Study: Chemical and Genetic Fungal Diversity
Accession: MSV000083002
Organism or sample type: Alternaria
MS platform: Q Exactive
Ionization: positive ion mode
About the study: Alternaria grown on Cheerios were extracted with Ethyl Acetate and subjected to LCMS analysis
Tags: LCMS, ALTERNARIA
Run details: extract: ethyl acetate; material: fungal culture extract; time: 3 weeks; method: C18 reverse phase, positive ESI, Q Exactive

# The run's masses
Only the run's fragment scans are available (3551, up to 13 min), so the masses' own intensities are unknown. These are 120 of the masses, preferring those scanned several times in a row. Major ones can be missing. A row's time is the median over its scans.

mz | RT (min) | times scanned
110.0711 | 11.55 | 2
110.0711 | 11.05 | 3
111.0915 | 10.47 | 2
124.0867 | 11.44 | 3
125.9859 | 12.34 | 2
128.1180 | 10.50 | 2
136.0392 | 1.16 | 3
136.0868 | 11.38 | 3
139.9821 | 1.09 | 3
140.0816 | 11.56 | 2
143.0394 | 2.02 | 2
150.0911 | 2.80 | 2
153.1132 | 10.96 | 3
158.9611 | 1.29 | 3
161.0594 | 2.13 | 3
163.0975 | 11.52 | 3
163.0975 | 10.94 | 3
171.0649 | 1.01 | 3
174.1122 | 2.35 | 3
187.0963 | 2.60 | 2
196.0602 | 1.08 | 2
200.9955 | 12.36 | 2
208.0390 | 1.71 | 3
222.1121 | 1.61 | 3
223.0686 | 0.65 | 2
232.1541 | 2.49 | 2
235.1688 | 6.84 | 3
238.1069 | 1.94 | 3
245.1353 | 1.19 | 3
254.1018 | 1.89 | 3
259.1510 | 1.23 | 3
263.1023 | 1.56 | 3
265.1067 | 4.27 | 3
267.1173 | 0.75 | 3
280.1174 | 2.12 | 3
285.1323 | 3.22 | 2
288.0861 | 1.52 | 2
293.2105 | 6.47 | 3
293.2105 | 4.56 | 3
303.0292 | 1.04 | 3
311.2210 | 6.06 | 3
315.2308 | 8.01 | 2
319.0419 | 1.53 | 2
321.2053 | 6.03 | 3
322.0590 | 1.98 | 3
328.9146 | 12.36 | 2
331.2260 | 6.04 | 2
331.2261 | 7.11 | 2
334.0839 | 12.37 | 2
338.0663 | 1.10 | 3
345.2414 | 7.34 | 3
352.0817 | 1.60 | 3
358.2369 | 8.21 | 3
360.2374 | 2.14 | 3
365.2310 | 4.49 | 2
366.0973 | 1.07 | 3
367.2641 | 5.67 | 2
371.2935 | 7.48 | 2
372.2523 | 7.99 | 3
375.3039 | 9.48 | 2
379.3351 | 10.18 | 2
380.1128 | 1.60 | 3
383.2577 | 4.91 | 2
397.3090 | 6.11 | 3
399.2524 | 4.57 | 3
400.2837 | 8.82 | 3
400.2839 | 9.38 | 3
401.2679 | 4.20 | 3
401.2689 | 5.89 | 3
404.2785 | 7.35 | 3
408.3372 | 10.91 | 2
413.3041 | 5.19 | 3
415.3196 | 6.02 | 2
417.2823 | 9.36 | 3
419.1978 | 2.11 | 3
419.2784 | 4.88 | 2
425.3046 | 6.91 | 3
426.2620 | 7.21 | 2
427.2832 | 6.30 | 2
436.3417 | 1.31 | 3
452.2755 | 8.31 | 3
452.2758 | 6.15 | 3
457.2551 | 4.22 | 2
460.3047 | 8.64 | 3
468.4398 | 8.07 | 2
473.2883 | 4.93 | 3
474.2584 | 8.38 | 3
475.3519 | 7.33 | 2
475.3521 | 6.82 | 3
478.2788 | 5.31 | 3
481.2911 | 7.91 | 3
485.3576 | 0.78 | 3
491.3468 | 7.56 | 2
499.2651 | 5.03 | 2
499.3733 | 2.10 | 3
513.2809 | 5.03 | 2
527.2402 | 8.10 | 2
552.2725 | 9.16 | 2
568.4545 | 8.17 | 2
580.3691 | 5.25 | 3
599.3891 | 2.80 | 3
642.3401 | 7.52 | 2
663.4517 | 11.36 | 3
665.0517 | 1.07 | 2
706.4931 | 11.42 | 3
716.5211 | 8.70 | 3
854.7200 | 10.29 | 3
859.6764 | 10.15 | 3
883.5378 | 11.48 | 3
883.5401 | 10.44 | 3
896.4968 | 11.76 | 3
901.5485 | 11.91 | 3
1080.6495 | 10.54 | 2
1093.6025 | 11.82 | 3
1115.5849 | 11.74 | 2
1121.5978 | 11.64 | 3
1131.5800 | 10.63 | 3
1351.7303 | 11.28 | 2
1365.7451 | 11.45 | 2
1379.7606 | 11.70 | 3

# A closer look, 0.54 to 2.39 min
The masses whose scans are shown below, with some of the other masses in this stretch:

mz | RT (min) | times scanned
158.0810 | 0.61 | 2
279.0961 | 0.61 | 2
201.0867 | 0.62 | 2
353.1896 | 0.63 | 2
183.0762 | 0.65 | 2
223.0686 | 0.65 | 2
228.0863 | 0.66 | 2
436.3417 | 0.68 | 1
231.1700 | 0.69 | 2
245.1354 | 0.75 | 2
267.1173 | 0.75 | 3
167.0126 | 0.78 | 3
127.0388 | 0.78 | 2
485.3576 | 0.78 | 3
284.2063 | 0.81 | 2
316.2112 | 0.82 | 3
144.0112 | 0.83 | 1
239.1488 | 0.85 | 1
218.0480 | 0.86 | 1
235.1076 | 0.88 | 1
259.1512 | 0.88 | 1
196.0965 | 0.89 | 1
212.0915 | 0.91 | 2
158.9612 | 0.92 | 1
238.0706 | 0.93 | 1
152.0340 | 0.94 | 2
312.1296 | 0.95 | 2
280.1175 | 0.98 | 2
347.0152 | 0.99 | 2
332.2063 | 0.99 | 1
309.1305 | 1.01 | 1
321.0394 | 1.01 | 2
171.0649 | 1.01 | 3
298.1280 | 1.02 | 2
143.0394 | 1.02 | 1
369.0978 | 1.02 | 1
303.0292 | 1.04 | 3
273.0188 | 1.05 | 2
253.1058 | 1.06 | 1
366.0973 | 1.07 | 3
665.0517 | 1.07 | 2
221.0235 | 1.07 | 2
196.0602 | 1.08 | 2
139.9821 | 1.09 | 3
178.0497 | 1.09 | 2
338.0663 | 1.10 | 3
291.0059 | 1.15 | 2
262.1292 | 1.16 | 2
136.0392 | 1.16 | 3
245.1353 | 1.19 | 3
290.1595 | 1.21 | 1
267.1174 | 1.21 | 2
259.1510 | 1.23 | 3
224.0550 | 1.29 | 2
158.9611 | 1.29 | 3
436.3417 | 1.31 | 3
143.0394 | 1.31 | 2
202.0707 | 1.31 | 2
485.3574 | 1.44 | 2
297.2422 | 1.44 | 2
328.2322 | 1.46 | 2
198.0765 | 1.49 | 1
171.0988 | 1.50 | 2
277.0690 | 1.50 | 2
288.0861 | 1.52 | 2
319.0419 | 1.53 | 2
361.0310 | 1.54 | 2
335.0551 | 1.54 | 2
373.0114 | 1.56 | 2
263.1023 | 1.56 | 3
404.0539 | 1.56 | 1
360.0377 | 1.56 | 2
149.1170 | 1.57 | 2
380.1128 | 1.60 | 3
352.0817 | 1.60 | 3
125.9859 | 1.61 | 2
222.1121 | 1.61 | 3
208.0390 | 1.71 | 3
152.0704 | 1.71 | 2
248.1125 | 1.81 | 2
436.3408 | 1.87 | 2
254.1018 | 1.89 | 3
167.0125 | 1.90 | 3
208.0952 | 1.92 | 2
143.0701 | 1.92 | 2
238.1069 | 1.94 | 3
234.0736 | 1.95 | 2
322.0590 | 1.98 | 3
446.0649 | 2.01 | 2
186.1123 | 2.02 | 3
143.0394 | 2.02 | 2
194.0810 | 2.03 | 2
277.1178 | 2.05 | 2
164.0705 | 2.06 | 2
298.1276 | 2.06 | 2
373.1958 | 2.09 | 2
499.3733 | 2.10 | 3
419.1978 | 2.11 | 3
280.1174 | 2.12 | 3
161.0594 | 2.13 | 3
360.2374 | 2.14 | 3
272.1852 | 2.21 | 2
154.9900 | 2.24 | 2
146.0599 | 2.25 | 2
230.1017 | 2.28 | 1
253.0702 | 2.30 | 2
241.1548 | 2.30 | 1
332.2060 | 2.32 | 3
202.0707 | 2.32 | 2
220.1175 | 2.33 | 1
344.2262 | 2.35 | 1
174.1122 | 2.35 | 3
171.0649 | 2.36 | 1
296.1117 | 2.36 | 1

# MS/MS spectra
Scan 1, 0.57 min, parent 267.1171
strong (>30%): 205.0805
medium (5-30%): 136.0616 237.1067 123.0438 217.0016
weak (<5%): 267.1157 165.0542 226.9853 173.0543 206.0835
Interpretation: C8H16N6NaO3+; most likely C8H16N6O3 as [M+Na]+. No structure assigned. (p = 0.78).
Assigned peaks:
- 267.1157: C8H16N6NaO3+ precursor
- 237.1067: C7H14N6NaO2+
- 205.0805: C6H10N6NaO+
- 136.0616: C5H6N5+
Structure candidates for C8H16N6O3 [M+Na]+, most likely first:
- COCN(COC)c1nc(N)nc(NCO)n1 47%
- COCNc1nc(NCO)nc(NCOC)n1 10%
- COCNc1nc(N)nc(N(CO)COC)n1 5%
- not listed 38%

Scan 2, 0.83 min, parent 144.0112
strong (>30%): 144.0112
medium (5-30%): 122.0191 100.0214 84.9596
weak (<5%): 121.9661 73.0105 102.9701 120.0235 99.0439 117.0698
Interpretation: Neutral losses: CO2 to 100.0214. Formula: undetermined. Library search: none.

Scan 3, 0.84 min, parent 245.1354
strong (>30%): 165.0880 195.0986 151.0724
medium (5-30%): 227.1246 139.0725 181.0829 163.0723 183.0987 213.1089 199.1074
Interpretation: This mass peaks at the same time as that of scan 1, and together they fit one molecule, C8H16N6O3, as [M+Na]+ there and [M+H]+ here. That would make the ion C8H17N6O3+.
Assigned peaks:
- 227.1246: C8H15N6O2+
- 213.1089: C7H13N6O2+
- 195.0986: C7H11N6O+
- 183.0987: C6H11N6O+
- 181.0829: C6H9N6O+
- 165.0880: C6H9N6+
- 163.0723: C6H7N6+

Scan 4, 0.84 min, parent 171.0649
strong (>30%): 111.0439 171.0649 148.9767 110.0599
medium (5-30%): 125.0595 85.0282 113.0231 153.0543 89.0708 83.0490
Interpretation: C8H11O4+; most likely C8H10O4 as [M+H]+. No structure assigned. (p = 0.81).
Assigned peaks:
- 171.0649: C8H11O4+ precursor
- 153.0543: C8H9O3+
- 125.0595: C7H9O2+
- 113.0231: C5H5O3+
- 111.0439: C6H7O2+
- 85.0282: C4H5O2+
- 83.0490: C5H7O+

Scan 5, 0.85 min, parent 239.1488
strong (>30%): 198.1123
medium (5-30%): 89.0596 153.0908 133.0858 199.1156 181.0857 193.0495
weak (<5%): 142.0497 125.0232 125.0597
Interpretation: Best ion formula, uncertain: C10H23O6+. Some main peaks are unassigned, so the spectrum may be mixed.

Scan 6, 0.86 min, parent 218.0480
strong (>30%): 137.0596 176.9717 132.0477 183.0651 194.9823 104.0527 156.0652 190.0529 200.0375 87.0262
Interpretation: Best ion formula, uncertain: C8H12NO4S+. A better scan would help confirm this. (p = 0.75).
Assigned peaks:
- 200.0375: C8H10NO3S+
- 190.0529: C7H12NO3S+
- 156.0652: C7H10NO3+
- 137.0596: C8H9O2+
- 132.0477: C5H10NOS+
- 104.0527: C4H10NS+
- 87.0262: C4H7S+

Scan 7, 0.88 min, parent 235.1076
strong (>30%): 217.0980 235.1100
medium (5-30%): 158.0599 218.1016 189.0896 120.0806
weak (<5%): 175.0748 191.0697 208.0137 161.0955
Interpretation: Best ion formula, uncertain: C12H15N2O3+. A better scan would help confirm this.

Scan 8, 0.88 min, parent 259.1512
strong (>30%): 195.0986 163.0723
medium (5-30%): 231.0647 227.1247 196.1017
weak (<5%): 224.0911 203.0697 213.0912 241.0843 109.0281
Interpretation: C9H19N6O3+; most likely C9H18N6O3 as [M+H]+. No structure assigned. A better scan would help confirm this. (p = 0.90).
Assigned peaks:
- 227.1247: C8H15N6O2+
- 195.0986: C7H11N6O+
- 163.0723: C6H7N6+
Structure candidates for C9H18N6O3 [M+H]+, most likely first:
- COCNc1nc(NCOC)nc(NCOC)n1 41%
- COCNc1nc(N)nc(N(COC)COC)n1 22%
- not listed 37%

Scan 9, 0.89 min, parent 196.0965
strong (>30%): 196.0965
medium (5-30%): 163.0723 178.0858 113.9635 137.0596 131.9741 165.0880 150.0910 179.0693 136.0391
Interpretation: The ion is C10H14NO3+. (p = 0.99).
Assigned peaks:
- 196.0965: C10H14NO3+ precursor
- 179.0693: C10H11O3+
- 178.0858: C10H12NO2+
- 150.0910: C9H12NO+
- 137.0596: C8H9O2+
- 136.0391: C7H6NO2+

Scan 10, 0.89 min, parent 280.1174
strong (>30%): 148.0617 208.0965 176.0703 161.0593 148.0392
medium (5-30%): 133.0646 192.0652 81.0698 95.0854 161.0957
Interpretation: C14H18NO5+; most likely C14H17NO5 as [M+H]+. No structure assigned. (p = 0.76).
Assigned peaks:
- 208.0965: C11H14NO3+
- 192.0652: C10H10NO3+
- 176.0703: C10H10NO2+
- 161.0957: C11H13O+
- 161.0593: C10H9O2+
- 148.0392: C8H6NO2+
- 133.0646: C9H9O+
- 95.0854: C7H11+
- 81.0698: C6H9+
Structure candidates for C14H17NO5 [M+H]+, most likely first:
- C=C1C(O)C2(C(=O)N1OC)C(=CCC)C=CC(=O)C2O 43%
- CCC=C1C=CC(=O)C(O)C12C(=O)N(OC)C1(C)OC21 7%
- not listed 50%

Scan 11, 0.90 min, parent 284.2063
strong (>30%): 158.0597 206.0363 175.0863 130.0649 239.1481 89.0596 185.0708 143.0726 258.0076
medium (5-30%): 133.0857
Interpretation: The ion is C12H30NO6+. A better scan would help confirm this. Some main peaks are unassigned, so the spectrum may be mixed.

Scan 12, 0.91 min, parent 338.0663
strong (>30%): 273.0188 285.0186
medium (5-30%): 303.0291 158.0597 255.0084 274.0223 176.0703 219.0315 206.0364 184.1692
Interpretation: C12H18Cl2N3O4+; most likely C12H14Cl2N2O4 as [M+NH4]+. No structure assigned. (p = 0.86).
Assigned peaks:
- 303.0291: C12H13Cl2N2O3+
- 285.0186: C12H11Cl2N2O2+
- 273.0188: C11H11Cl2N2O2+
- 255.0084: C11H9Cl2N2O+
- 219.0315: C11H8ClN2O+
- 206.0364: C11H9ClNO+
- 176.0703: C10H10NO2+
- 158.0597: C10H8NO+
Structure candidates for C12H14Cl2N2O4 [M+NH4]+, most likely first:
- NC(=O)c1ccc(C(O)C(CO)NC(=O)C(Cl)Cl)cc1 18%
- O=CNc1ccc(C(O)C(CO)NC(=O)C(Cl)Cl)cc1 (in silico) 12%
- not listed 70%

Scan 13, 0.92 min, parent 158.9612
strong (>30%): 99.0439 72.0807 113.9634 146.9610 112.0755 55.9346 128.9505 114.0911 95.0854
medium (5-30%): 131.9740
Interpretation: Likely iron adduct ion: FeC3H5NO3+. (p = 0.95)

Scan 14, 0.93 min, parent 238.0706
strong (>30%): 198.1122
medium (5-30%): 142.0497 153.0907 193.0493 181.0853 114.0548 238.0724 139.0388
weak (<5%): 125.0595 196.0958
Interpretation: The ion is C11H12NO5+. A better scan would help confirm this. Some main peaks are unassigned, so the spectrum may be mixed.

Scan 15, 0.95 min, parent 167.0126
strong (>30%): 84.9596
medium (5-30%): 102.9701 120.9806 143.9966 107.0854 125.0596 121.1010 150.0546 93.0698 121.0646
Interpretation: Reads as inorganic or metal-containing ion. (p = 0.80)

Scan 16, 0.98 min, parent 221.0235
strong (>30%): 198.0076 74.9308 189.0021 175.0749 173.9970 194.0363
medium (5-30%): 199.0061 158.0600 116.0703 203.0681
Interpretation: Likely calcium adduct ion: CaC5H12N3O2Cl+. (p = 0.56)

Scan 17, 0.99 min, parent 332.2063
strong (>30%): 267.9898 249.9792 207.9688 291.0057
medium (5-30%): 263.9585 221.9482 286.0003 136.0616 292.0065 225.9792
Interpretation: Best ion formula, uncertain: C16H30NO6+. A better scan would help confirm this. Some main peaks are unassigned, so the spectrum may be mixed.

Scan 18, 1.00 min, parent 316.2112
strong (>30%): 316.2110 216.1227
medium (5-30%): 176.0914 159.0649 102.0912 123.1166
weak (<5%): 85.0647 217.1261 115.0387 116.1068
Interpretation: [M+H]+ of C16H29NO5; best candidate, uncertain: COC(=O)CCC(=O)OCCN1C(C)(C)CC(O)CC1(C)C. (p = 0.66).
Assigned peaks:
- 316.2110: C16H30NO5+ precursor
- 216.1227: C10H18NO4+
- 176.0914: C7H14NO4+
- 159.0649: C7H11O4+
- 123.1166: C9H15+
- 116.1068: C6H14NO+
- 115.0387: C5H7O3+
- 102.0912: C5H12NO+
- 85.0647: C5H9O+
Structure candidates for C16H29NO5 [M+H]+, most likely first:
- COC(=O)CCC(=O)OCCN1C(C)(C)CC(O)CC1(C)C 66%
- C=C(CC(=O)OC)OOCCN1C(C)(C)CC(O)CC1(C)C 6%
- COC(=O)CCC(=O)OCCN1C(C)(C)CCC(O)C1(C)C 3%
- not listed 25%

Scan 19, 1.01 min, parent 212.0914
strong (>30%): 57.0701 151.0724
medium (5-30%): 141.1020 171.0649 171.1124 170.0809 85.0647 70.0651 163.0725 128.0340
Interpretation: C10H14NO4+; most likely C10H13NO4 as [M+H]+. No structure assigned. (p = 0.84).
Assigned peaks:
- 171.0649: C8H11O4+
- 170.0809: C8H12NO3+
- 128.0340: C5H6NO3+
- 85.0647: C5H9O+
- 70.0651: C4H8N+
- 57.0701: C4H9+

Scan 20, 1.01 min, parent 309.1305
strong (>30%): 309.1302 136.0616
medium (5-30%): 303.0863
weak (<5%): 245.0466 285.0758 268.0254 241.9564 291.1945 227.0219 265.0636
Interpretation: Best ion formula, uncertain: C14H22NaO6+. This ion alone may not settle the call.

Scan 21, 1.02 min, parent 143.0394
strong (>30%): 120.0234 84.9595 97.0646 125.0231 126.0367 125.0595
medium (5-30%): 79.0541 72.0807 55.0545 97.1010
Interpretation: Low-mass fragments fit 97.0646 C6H9O+, 79.0541 C6H7+. Formula: undetermined. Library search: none.

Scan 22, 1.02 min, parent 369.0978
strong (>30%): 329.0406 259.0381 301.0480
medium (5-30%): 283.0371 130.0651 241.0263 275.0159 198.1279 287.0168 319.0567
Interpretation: Low-mass fragments fit 130.0651 C9H8N+. Commonly read as 130.0651 (indole methylene), though other structures fit. Formula: undetermined. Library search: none.

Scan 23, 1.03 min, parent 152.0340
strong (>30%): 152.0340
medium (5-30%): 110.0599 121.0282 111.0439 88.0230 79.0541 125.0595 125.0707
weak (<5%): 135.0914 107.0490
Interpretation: The ion is C7H6NO3+. This ion alone may not settle the call.

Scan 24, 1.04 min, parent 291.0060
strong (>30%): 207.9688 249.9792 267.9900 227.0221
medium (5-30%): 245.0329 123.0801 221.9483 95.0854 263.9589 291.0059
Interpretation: Reads as metal adduct ion. (p = 0.56)

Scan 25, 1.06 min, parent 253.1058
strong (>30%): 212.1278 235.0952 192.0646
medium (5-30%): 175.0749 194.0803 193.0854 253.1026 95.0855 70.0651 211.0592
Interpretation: Neutral losses: H2O to 235.0952, C3H6 to 211.0592, C2H4O2 to 193.0854. Low-mass fragments fit 95.0855 C7H11+, 70.0651 C4H8N+. Formula: undetermined. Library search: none.

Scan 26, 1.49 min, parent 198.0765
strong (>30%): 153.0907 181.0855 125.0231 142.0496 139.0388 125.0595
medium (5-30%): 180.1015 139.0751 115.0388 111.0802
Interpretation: Best ion formula, uncertain: C9H12NO4+. This spectrum alone may not be enough to confirm it. (p = 0.53).
Assigned peaks:
- 142.0496: C6H8NO3+
- 139.0751: C8H11O2+
- 139.0388: C7H7O3+
- 125.0595: C7H9O2+
- 125.0231: C6H5O3+
- 115.0388: C5H7O3+
- 111.0802: C7H11O+

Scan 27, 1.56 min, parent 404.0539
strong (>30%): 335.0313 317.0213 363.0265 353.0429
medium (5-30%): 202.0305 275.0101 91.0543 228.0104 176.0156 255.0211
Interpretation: Low-mass fragments fit 91.0543 C7H7+. Commonly read as 91.0543 (benzyl or tropylium), though other structures fit. Formula: undetermined. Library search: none.

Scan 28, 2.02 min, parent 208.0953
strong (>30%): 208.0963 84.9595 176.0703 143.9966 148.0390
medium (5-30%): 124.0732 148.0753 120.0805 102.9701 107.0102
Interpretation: Neutral losses: CH4O to 176.0703, C2H4O2 to 148.0753. Low-mass fragments fit 120.0805 C8H10N+. Commonly read as 120.0805 (phenylalanine immonium), though other structures fit. Formula: undetermined. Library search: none.

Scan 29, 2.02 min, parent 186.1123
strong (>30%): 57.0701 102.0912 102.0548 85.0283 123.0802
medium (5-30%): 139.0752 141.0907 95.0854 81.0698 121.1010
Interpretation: C9H16NO3+; most likely C9H15NO3 as [M+H]+. No structure assigned. (p = 0.81).
Assigned peaks:
- 141.0907: C8H13O2+
- 139.0752: C8H11O2+
- 123.0802: C8H11O+
- 102.0912: C5H12NO+
- 102.0548: C4H8NO2+
- 95.0854: C7H11+
- 85.0283: C4H5O2+
- 81.0698: C6H9+
- 57.0701: C4H9+
Structure candidates for C9H15NO3 [M+H]+, most likely first:
- CC(=O)CC(=O)NC(=O)CC(C)C (in silico) 7%
- 2-methyl-N-(3-oxobutanoyl)butanamide, CCC(C)C(=O)NC(=O)CC(C)=O 6%
- N-(3-oxobutanoyl)pentanamide, CCCCC(=O)NC(=O)CC(C)=O 4%
- not listed 83%

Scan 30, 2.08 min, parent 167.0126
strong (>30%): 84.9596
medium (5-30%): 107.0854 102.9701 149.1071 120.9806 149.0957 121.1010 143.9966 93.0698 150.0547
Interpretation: Likely calcium adduct ion: CaC5H7N2O2+. (p = 0.54)

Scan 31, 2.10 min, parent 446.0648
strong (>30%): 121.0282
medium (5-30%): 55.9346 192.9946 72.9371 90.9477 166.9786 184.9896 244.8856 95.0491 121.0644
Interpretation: Low-mass fragments fit 121.0644 C8H9O+, 95.0491 C6H7O+. Candidate ion formulas, none certain: C19H16N3O8S+ 0.20. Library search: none.

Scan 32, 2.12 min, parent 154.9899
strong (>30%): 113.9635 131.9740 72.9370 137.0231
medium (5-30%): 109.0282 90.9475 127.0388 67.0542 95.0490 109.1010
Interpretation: Likely iron adduct ion: FeC4H7N2O+. (p = 0.93)

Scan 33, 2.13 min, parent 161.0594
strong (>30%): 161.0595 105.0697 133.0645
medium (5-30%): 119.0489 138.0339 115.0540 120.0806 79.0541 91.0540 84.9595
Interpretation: Neutral losses: CO to 133.0645, C2H2O to 119.0489, CH2O2 to 115.0540. Candidate ion formulas, none certain: C10H9O2+ 0.94. If C10H9O2+: assigned ions: 133.0645 C9H9O+, 119.0489 C8H7O+, 115.0540 C9H7+, 105.0697 C8H9+, 91.0540 C7H7+, 79.0541 C6H7+. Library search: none.

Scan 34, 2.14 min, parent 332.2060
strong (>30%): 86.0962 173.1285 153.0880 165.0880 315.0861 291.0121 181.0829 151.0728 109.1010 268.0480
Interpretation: Best ion formula, uncertain: C16H30NO6+. A better scan would help confirm this. Some main peaks are unassigned, so the spectrum may be mixed.

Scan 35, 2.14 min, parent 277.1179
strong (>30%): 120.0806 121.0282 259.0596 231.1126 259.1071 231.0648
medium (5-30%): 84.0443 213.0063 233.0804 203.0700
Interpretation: Tentatively 3-(5-benzyl-3,6-dioxopiperazin-2-yl)propanoic acid, O=C(O)CCC1NC(=O)C(Cc2ccccc2)NC1=O or a related isomer (C14H16N2O4, [M+H]+). (p = 0.59).
Assigned peaks:
- 259.1071: C14H15N2O3+
- 233.0804: C13H13O4+
- 231.1126: C13H15N2O2+
- 231.0648: C13H11O4+
- 203.0700: C12H11O3+
- 121.0282: C7H5O2+
- 120.0806: C8H10N+
- 84.0443: C4H6NO+

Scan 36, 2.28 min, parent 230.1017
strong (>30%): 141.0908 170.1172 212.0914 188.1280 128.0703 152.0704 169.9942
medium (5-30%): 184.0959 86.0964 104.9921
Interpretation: The ion is C10H16NO5+. (p = 0.99).
Assigned peaks:
- 212.0914: C10H14NO4+
- 184.0959: C9H14NO3+
- 152.0704: C8H10NO2+
- 141.0908: C8H13O2+
- 128.0703: C6H10NO2+
- 86.0964: C5H12N+

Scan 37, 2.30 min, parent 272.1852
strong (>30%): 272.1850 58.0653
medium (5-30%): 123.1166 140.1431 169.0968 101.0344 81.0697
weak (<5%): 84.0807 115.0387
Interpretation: C14H26NO4+; most likely C14H25NO4 as [M+H]+. No structure assigned. (p = 0.97).
Assigned peaks:
- 272.1850: C14H26NO4+ precursor
- 140.1431: C9H18N+
- 123.1166: C9H15+
- 115.0387: C5H7O3+
- 84.0807: C5H10N+
- 81.0697: C6H9+
- 58.0653: C3H8N+
Structure candidates for C14H25NO4 [M+H]+, most likely first:
- COC(=O)CCC(=O)OC1CC(C)(C)NC(C)(C)C1 25%
- CC1(C)CC(OC(=O)CCCC(=O)O)CC(C)(C)N1 23%
- CC(CC(=O)OC1CC(C)(C)NC(C)(C)C1)C(=O)O 4%
- not listed 48%

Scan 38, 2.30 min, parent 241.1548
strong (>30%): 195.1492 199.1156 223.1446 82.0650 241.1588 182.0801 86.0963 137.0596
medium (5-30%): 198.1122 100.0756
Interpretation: C12H21N2O3+; most likely C12H20N2O3 as [M+H]+. No structure assigned. (p = 0.96).
Assigned peaks:
- 223.1446: C12H19N2O2+
- 198.1122: C10H16NO3+
- 195.1492: C11H19N2O+
- 182.0801: C9H12NO3+
- 137.0596: C8H9O2+
- 100.0756: C5H10NO+
- 86.0963: C5H12N+
- 82.0650: C5H8N+

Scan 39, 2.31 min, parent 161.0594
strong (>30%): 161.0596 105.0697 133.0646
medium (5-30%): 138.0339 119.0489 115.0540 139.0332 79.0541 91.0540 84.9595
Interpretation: The ion is C10H9O2+. (p = 1.00).
Assigned peaks:
- 161.0596: C10H9O2+ precursor
- 133.0646: C9H9O+
- 119.0489: C8H7O+
- 115.0540: C9H7+
- 105.0697: C8H9+
- 91.0540: C7H7+
- 79.0541: C6H7+

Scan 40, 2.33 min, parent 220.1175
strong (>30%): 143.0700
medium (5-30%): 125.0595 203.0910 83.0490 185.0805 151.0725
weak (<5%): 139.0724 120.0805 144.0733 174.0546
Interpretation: C9H18NO5+; most likely C9H14O5 as [M+NH4]+. No structure assigned. (p = 0.97).
Assigned peaks:
- 203.0910: C9H15O5+
- 185.0805: C9H13O4+
- 143.0700: C7H11O3+
- 125.0595: C7H9O2+
- 83.0490: C5H7O+

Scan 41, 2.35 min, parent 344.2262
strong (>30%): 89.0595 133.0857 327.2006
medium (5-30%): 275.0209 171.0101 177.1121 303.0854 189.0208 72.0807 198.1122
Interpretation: C14H30O8, seen as [M+NH4]+; assigned to heptaethylene glycol, OCCOCCOCCOCCOCCOCCOCCO. (p = 0.91).
Assigned peaks:
- 327.2006: C14H31O8+
- 177.1121: C8H17O4+ (*CCOCCOCCOCCO)
- 133.0857: C6H13O3+ (*CCOCCOCCO)
- 89.0595: C4H9O2+ (*CCOCCO)
Structure candidates for C14H30O8 [M+NH4]+, most likely first:
- heptaethylene glycol, OCCOCCOCCOCCOCCOCCOCCO 91%
- not listed 9%

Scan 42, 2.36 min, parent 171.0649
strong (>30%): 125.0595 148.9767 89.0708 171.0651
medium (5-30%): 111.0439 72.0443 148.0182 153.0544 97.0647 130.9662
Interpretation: C8H11O4+; most likely C8H10O4 as [M+H]+. No structure assigned. (p = 0.99).
Assigned peaks:
- 171.0651: C8H11O4+ precursor
- 153.0544: C8H9O3+
- 125.0595: C7H9O2+
- 111.0439: C6H7O2+
- 97.0647: C6H9O+
Structure candidates for C8H10O4 [M+H]+, most likely first:
- Penicillic acid, C=C(C)C(=O)C(=CC(=O)O)OC 15%
- 5-hydroxy-4-methoxy-5-prop-1-en-2-ylfuran-2-one, C=C(C)C1(O)OC(=O)C=C1OC 6%
- not listed 79%

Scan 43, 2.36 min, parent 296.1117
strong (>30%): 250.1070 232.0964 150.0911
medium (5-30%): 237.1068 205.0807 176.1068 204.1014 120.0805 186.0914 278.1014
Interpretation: C14H18NO6+; most likely C14H17NO6 as [M+H]+. No structure assigned. (p = 0.97).
Assigned peaks:
- 278.1014: C14H16NO5+
- 250.1070: C13H16NO4+
- 232.0964: C13H14NO3+
- 204.1014: C12H14NO2+
- 186.0914: C12H12NO+
- 176.1068: C11H14NO+
- 150.0911: C9H12NO+
- 120.0805: C8H10N+

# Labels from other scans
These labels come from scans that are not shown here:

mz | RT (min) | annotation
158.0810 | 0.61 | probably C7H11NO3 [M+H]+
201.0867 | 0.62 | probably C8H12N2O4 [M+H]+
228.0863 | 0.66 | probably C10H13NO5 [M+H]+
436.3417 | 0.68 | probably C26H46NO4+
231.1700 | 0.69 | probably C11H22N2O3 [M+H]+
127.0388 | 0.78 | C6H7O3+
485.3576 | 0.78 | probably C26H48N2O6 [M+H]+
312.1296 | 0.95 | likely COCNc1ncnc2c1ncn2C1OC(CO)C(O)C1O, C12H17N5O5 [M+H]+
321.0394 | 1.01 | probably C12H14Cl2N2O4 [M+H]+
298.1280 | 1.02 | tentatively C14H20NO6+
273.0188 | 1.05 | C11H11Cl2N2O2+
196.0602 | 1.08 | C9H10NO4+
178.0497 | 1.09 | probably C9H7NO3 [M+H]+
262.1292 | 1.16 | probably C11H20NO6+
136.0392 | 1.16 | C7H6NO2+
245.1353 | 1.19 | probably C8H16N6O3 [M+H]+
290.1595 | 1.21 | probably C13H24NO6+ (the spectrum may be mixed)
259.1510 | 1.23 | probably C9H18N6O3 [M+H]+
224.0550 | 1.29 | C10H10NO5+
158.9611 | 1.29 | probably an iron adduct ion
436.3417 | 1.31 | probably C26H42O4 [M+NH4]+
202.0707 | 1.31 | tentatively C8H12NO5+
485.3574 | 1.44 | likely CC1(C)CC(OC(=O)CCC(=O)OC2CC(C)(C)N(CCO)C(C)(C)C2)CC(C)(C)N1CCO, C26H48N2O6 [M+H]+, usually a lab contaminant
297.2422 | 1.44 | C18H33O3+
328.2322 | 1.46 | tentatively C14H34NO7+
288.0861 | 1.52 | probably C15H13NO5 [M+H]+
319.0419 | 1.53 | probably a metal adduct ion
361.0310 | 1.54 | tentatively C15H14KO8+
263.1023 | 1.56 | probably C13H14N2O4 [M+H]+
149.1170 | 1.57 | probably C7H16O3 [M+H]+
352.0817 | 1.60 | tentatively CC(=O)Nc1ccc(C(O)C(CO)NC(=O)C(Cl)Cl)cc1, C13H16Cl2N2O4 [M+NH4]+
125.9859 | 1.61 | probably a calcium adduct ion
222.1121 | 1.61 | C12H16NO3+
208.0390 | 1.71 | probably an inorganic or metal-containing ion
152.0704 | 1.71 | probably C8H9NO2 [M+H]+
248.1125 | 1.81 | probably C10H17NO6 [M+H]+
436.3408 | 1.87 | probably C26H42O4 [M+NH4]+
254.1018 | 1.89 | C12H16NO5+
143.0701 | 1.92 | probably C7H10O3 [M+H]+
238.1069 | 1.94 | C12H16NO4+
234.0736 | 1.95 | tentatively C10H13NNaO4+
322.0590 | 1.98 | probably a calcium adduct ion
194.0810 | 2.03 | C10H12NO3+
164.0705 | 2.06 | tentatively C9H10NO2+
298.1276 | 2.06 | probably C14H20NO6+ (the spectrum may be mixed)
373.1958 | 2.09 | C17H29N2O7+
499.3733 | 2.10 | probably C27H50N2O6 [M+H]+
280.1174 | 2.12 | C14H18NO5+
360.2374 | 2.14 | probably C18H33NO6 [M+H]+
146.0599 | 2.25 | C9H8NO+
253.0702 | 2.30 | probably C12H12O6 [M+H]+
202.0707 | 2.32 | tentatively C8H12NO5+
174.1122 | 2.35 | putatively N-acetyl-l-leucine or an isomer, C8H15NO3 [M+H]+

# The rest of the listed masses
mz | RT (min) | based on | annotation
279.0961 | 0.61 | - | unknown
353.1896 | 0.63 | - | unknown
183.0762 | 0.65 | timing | probably [M+H-H2O]+ of the molecule that gives 201.0867 (C8H12N2O4)
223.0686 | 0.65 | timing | probably [M+Na]+ of the molecule that gives 201.0867 (C8H12N2O4)
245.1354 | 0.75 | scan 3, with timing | probably [M+H]+ of the molecule that gives 267.1173 (C8H16N6O3)
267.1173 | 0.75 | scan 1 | probably C8H16N6O3 [M+Na]+
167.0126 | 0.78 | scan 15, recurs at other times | probably an inorganic or metal-containing ion (perhaps background, or a peak's tail)
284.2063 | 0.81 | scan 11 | probably C12H30NO6+ (the spectrum may be mixed)
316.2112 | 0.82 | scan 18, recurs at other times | tentatively COC(=O)CCC(=O)OCCN1C(C)(C)CC(O)CC1(C)C, C16H29NO5 [M+H]+, usually a lab contaminant (perhaps background, or a peak's tail)
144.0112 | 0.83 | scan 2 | unknown
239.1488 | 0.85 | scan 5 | tentatively C10H23O6+ (the spectrum may be mixed)
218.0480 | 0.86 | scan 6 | tentatively C8H12NO4S+
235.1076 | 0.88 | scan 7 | tentatively C12H15N2O3+
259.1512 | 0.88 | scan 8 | probably C9H18N6O3 [M+H]+
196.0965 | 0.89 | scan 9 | C10H14NO3+
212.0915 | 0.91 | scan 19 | probably C10H13NO4 [M+H]+
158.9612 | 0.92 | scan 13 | probably an iron adduct ion
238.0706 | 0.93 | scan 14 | probably C11H12NO5+ (the spectrum may be mixed)
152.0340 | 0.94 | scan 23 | probably C7H6NO3+
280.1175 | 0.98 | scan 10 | probably C14H17NO5 [M+H]+
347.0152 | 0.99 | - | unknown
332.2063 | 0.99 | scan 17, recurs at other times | tentatively C16H30NO6+ (the spectrum may be mixed) (perhaps background, or a peak's tail)
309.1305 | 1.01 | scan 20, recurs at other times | tentatively C14H22NaO6+ (perhaps background, or a peak's tail)
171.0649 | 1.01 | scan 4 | probably C8H10O4 [M+H]+
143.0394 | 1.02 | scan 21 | unknown
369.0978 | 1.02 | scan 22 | unknown
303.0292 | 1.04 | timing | probably [M+H-H2O]+ of the molecule that gives 338.0663 (C12H14Cl2N2O4)
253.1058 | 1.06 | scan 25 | unknown
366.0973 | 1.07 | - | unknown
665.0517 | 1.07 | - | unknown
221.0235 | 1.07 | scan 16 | probably a calcium adduct ion
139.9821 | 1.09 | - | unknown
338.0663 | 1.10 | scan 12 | probably C12H14Cl2N2O4 [M+NH4]+
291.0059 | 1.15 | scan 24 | probably a metal adduct ion
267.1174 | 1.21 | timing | probably [M+Na]+ of the molecule that gives 245.1353 (C8H16N6O3)
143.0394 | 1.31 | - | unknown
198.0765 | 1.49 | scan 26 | tentatively C9H12NO4+
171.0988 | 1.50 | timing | probably [M+Na]+ of the molecule that gives 149.1170 (C7H16O3)
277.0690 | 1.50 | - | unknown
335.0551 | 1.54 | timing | probably [M+H]+ of the molecule that gives 352.0817 (tentatively CC(=O)Nc1ccc(C(O)C(CO)NC(=O)C(Cl)Cl)cc1)
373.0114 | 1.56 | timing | probably [M+K]+ of the molecule that gives 352.0817 (tentatively CC(=O)Nc1ccc(C(O)C(CO)NC(=O)C(Cl)Cl)cc1)
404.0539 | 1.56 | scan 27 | unknown
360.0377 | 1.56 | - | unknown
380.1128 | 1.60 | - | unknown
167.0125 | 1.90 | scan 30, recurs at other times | probably a calcium adduct ion (perhaps background, or a peak's tail)
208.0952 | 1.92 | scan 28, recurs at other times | unknown (perhaps background, or a peak's tail)
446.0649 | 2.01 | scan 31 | unknown
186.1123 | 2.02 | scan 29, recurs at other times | probably C9H15NO3 [M+H]+ (perhaps background, or a peak's tail)
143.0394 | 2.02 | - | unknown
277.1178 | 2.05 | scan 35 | tentatively 3-(5-benzyl-3,6-dioxopiperazin-2-yl)propanoic acid or an isomer, C14H16N2O4 [M+H]+
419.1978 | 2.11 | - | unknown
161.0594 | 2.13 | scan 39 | C10H9O2+
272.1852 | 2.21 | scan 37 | probably C14H25NO4 [M+H]+
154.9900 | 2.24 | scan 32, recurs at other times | probably an iron adduct ion (perhaps background, or a peak's tail)
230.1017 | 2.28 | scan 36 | C10H16NO5+
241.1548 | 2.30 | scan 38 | probably C12H20N2O3 [M+H]+
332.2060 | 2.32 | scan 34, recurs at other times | tentatively C16H30NO6+ (the spectrum may be mixed) (perhaps background, or a peak's tail)
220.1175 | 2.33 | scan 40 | probably C9H14O5 [M+NH4]+
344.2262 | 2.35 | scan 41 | heptaethylene glycol, C14H30O8 [M+NH4]+, usually a lab contaminant
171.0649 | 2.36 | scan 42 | probably C8H10O4 [M+H]+
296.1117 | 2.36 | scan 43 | probably C14H17NO6 [M+H]+

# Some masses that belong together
- At 0.62 min, 3 masses probably come from one molecule, C8H12N2O4: 201.0867 [M+H]+, 223.0686 [M+Na]+ and 183.0762 [M+H-H2O]+.
- At 0.75 min, 2 masses probably come from one molecule, C8H16N6O3: 267.1173 [M+Na]+ and 245.1354 [M+H]+.
- At 1.10 min, 2 masses probably come from one molecule, C12H14Cl2N2O4: 338.0663 [M+NH4]+ and 303.0292 [M+H-H2O]+.
- At 1.19 min, 2 masses probably come from one molecule, C8H16N6O3: 245.1353 [M+H]+ and 267.1174 [M+Na]+.
- At 1.57 min, 2 masses probably come from one molecule, C7H16O3: 149.1170 [M+H]+ and 171.0988 [M+Na]+.
- At 1.60 min, 3 masses probably come from one molecule, tentatively CC(=O)Nc1ccc(C(O)C(CO)NC(=O)C(Cl)Cl)cc1 (C13H16Cl2N2O4): 352.0817 [M+NH4]+, 335.0551 [M+H]+ and 373.0114 [M+K]+.